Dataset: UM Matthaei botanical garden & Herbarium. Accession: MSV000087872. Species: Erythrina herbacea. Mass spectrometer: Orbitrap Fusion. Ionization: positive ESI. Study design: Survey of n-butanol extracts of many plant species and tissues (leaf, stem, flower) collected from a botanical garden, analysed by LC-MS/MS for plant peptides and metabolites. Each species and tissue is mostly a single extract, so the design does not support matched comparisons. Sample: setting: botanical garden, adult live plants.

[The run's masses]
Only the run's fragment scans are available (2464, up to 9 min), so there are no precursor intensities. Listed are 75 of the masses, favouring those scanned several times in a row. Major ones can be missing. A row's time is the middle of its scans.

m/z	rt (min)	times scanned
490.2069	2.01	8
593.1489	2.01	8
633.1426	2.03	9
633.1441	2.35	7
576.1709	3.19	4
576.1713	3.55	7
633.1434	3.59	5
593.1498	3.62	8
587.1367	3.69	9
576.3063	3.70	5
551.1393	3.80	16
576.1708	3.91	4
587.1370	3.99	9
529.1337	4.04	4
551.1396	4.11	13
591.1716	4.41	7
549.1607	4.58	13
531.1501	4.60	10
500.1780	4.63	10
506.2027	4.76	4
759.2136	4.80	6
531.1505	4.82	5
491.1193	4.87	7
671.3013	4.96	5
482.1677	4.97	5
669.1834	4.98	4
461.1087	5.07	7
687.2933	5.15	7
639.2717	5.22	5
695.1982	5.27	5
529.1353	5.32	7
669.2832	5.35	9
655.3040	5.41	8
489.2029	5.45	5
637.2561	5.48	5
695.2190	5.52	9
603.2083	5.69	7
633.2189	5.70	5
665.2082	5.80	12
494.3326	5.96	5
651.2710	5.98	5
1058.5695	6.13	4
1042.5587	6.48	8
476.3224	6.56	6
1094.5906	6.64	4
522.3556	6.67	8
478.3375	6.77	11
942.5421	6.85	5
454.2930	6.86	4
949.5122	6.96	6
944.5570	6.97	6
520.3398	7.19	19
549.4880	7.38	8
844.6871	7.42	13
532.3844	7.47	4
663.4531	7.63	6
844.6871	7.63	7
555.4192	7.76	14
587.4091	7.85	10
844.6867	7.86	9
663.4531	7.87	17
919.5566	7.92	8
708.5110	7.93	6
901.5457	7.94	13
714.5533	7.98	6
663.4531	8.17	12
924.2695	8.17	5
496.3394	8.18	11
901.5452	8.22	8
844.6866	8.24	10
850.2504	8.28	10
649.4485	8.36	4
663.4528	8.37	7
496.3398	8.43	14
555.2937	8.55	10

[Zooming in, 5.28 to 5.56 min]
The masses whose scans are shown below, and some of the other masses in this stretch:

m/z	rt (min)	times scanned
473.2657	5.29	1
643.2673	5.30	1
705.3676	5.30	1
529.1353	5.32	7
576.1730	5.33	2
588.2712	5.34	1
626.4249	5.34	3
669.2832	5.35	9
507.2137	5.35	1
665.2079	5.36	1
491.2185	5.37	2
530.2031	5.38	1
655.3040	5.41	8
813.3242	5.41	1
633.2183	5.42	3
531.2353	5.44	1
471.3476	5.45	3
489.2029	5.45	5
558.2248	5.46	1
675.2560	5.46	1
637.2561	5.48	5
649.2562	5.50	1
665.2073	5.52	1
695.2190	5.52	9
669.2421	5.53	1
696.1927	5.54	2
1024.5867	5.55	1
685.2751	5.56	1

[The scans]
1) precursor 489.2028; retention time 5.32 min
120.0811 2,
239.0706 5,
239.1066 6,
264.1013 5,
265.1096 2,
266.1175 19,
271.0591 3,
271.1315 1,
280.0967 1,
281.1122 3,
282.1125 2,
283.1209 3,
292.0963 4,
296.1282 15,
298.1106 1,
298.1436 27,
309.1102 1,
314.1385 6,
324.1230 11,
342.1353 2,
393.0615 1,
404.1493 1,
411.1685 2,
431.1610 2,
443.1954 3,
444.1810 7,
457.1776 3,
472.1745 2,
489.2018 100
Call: Precursor loses CH4O to 457.1776. Low-mass fragments fit 120.0811 C8H10N+.

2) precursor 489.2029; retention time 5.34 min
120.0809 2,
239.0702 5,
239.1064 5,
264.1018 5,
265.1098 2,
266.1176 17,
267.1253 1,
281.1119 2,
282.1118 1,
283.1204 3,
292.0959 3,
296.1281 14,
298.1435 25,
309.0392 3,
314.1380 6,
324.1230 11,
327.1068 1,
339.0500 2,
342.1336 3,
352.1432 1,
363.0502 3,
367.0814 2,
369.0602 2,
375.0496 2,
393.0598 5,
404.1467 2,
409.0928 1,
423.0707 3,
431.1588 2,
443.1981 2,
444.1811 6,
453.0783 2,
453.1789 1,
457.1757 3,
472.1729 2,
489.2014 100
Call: Ranked ion formulas (unconfirmed): C28H29N2O6+ 0.18. Low-mass fragments fit 120.0809 C8H10N+.

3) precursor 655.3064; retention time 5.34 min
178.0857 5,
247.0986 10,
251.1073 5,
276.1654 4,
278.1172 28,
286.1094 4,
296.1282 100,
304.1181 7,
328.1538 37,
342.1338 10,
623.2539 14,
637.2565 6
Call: Best ion formula, uncertain: C31H47N2O13+. This ion alone may not settle the call. (p = 0.50).
Peak formulas, by exact mass:
342.1338 C19H20NO5+
328.1538 C19H22NO4+
304.1181 C16H18NO5+
296.1282 C18H18NO3+
278.1172 C18H16NO2+
251.1073 C17H15O2+
247.0986 C17H13NO+•
178.0857 C10H12NO2+

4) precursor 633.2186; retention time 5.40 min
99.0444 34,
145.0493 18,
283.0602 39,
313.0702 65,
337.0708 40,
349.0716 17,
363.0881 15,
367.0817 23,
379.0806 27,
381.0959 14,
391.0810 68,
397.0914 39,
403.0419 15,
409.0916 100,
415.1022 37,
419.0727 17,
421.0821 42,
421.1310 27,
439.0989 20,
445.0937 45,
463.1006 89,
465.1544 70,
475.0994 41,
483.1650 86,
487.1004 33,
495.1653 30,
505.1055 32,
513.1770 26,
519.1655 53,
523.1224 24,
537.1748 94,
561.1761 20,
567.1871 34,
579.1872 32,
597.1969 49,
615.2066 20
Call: Precursor loses 3 H2O to 579.1872. Low-mass fragments fit 99.0444 C5H7O2+.

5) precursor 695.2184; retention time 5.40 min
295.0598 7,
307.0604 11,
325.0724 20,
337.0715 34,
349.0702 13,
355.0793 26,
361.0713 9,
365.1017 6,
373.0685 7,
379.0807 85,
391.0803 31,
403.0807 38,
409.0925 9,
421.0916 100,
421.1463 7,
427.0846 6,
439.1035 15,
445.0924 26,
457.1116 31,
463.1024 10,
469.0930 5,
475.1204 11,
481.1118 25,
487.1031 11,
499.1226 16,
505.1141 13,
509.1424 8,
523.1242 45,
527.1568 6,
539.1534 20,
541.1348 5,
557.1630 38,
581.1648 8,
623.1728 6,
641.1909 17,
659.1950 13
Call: C32H39O17+; most likely C32H38O17 as [M+H]+. No structure assigned.

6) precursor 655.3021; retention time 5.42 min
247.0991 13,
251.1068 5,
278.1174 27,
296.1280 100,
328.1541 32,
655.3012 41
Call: Ranked ion formulas (unconfirmed): C38H43N2O8+ 0.11.

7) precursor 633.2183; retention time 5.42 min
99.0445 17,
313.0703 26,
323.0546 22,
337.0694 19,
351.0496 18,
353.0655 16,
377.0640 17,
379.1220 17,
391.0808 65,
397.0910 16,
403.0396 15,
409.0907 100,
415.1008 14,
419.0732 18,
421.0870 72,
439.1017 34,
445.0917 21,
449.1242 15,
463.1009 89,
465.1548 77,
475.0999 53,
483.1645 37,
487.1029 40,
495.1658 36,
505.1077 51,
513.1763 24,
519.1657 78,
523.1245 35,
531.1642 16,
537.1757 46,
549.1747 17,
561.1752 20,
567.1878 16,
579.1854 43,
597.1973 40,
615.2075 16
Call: Best ion formula, uncertain: C31H37O14+. This scan alone may not settle the call.

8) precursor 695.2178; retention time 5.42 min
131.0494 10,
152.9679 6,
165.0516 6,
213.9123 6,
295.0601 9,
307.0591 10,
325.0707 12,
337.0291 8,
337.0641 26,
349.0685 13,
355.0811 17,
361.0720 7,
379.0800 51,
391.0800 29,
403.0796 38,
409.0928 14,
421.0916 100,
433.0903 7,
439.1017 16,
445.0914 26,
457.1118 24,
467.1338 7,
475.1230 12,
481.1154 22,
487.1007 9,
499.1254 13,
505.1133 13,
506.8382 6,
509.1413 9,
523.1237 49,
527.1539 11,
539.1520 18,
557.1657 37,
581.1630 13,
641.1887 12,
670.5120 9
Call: C32H39O17+; most likely C32H38O17 as [M+H]+. No structure assigned.

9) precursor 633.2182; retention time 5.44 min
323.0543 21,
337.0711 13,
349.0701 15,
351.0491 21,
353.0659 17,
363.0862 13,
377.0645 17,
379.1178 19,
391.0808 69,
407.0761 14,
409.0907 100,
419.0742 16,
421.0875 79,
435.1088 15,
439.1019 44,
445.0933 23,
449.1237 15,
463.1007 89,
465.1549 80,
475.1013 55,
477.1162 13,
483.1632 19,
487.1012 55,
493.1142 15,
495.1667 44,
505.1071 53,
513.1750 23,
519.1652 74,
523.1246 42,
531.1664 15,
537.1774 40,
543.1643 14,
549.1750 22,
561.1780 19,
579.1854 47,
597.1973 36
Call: Best ion formula, uncertain: C31H37O14+. This scan alone may not settle the call.

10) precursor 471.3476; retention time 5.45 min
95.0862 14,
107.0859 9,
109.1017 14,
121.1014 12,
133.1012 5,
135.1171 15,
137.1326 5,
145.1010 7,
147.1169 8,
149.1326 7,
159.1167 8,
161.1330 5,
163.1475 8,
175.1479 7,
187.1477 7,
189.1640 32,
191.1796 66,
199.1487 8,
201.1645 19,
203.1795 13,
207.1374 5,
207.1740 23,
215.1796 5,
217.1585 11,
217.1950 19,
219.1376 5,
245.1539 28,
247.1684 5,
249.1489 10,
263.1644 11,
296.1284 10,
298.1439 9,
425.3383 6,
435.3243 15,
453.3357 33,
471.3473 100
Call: C30H47O4+; most likely C30H46O4 as [M+H]+. No structure assigned. (p = 0.78).
Peak formulas, by exact mass:
471.3473 precursor
453.3357 C30H45O3+ (loss of H2O)
263.1644 C16H23O3+
249.1489 C15H21O3+
245.1539 C16H21O2+
219.1376 C14H19O2+
217.1950 C16H25+
217.1585 C15H21O+
215.1796 C16H23+
207.1740 C14H23O+
207.1374 C13H19O2+
203.1795 C15H23+
201.1645 C15H21+
199.1487 C15H19+
191.1796 C14H23+
189.1640 C14H21+
187.1477 C14H19+
175.1479 C13H19+
163.1475 C12H19+
161.1330 C12H17+
159.1167 C12H15+
149.1326 C11H17+
147.1169 C11H15+
145.1010 C11H13+
137.1326 C10H17+
135.1171 C10H15+
133.1012 C10H13+
121.1014 C9H13+
109.1017 C8H13+
107.0859 C8H11+
95.0862 C7H11+

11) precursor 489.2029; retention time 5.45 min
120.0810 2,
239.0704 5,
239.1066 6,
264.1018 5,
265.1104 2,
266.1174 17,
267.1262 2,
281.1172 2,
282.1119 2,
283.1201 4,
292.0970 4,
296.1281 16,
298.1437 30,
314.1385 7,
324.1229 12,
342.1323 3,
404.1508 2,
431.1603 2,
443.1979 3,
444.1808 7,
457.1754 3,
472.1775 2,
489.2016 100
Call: Ranked ion formulas (unconfirmed): C28H29N2O6+ 0.25. Low-mass fragments fit 120.0810 C8H10N+.

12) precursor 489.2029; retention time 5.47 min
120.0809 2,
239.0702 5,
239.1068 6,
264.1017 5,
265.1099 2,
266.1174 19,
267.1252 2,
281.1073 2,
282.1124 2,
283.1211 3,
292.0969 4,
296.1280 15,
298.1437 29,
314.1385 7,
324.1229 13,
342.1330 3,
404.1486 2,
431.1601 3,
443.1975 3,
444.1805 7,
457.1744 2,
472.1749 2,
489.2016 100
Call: Ranked ion formulas (unconfirmed): C28H29N2O6+ 0.20. Precursor loses CH2O2 to 443.1975. Low-mass fragments fit 120.0809 C8H10N+.

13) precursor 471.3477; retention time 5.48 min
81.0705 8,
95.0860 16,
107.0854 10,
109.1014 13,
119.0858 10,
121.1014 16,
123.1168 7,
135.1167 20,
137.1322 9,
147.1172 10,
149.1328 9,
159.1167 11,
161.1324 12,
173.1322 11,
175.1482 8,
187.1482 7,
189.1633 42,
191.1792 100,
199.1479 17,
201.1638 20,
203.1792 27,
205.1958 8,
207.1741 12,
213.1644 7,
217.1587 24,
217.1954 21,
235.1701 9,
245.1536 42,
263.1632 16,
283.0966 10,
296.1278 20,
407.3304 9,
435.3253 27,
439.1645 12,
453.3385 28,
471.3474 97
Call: C30H47O4+; most likely C30H46O4 as [M+H]+. No structure assigned. (p = 0.78). Class: Prenol lipids.
Peak formulas, by exact mass:
471.3474 precursor
435.3253 C30H43O2+ (loss of 2 H2O)
407.3304 C29H43O+ (loss of CH2O2 + H2O)
245.1536 C16H21O2+
235.1701 C15H23O2+
217.1954 C16H25+
217.1587 C15H21O+
213.1644 C16H21+
207.1741 C14H23O+
205.1958 C15H25+
203.1792 C15H23+
201.1638 C15H21+
199.1479 C15H19+
191.1792 C14H23+
189.1633 C14H21+
187.1482 C14H19+
175.1482 C13H19+
173.1322 C13H17+
161.1324 C12H17+
159.1167 C12H15+
149.1328 C11H17+
147.1172 C11H15+
137.1322 C10H17+
135.1167 C10H15+
123.1168 C9H15+
121.1014 C9H13+
119.0858 C9H11+
109.1014 C8H13+
107.0854 C8H11+
95.0860 C7H11+
81.0705 C6H9+

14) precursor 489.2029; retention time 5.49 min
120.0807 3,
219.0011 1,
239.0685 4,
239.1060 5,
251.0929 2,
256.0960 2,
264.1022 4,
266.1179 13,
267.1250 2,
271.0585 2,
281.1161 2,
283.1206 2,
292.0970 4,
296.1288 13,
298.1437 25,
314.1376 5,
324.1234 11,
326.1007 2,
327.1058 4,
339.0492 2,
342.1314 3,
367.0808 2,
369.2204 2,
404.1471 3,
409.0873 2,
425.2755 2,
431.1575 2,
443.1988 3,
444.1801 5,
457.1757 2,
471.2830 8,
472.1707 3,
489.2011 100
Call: Ranked ion formulas (unconfirmed): C23H34N2NaO6S+ 0.14. Precursor loses CH2O2 to 443.1988. Low-mass fragments fit 120.0807 C8H10N+.

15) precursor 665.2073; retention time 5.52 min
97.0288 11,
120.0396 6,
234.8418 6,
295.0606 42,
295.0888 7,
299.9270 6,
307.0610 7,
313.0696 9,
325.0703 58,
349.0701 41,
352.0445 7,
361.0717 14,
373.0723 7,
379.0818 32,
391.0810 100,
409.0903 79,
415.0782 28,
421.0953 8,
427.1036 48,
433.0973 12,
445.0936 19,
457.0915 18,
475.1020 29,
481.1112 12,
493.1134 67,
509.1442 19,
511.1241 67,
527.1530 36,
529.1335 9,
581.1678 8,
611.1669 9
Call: C31H37O16+; most likely C31H36O16 as [M+H]+. No structure assigned.

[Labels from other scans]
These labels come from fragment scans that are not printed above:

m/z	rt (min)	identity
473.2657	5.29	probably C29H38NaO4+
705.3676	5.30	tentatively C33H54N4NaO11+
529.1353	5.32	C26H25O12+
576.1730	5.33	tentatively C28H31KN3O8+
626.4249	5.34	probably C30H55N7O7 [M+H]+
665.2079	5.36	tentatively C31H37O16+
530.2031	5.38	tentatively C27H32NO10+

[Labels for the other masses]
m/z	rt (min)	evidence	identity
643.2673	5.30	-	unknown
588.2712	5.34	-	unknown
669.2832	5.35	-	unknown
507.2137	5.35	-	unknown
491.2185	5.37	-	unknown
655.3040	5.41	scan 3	tentatively C31H47N2O13+
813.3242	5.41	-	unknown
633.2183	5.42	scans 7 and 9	tentatively C31H37O14+
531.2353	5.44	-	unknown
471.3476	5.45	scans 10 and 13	probably C30H46O4 [M+H]+
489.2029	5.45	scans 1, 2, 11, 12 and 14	unknown
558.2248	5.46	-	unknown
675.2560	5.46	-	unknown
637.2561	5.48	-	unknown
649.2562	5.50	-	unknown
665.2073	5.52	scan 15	probably C31H36O16 [M+H]+
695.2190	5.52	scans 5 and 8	probably C32H38O17 [M+H]+
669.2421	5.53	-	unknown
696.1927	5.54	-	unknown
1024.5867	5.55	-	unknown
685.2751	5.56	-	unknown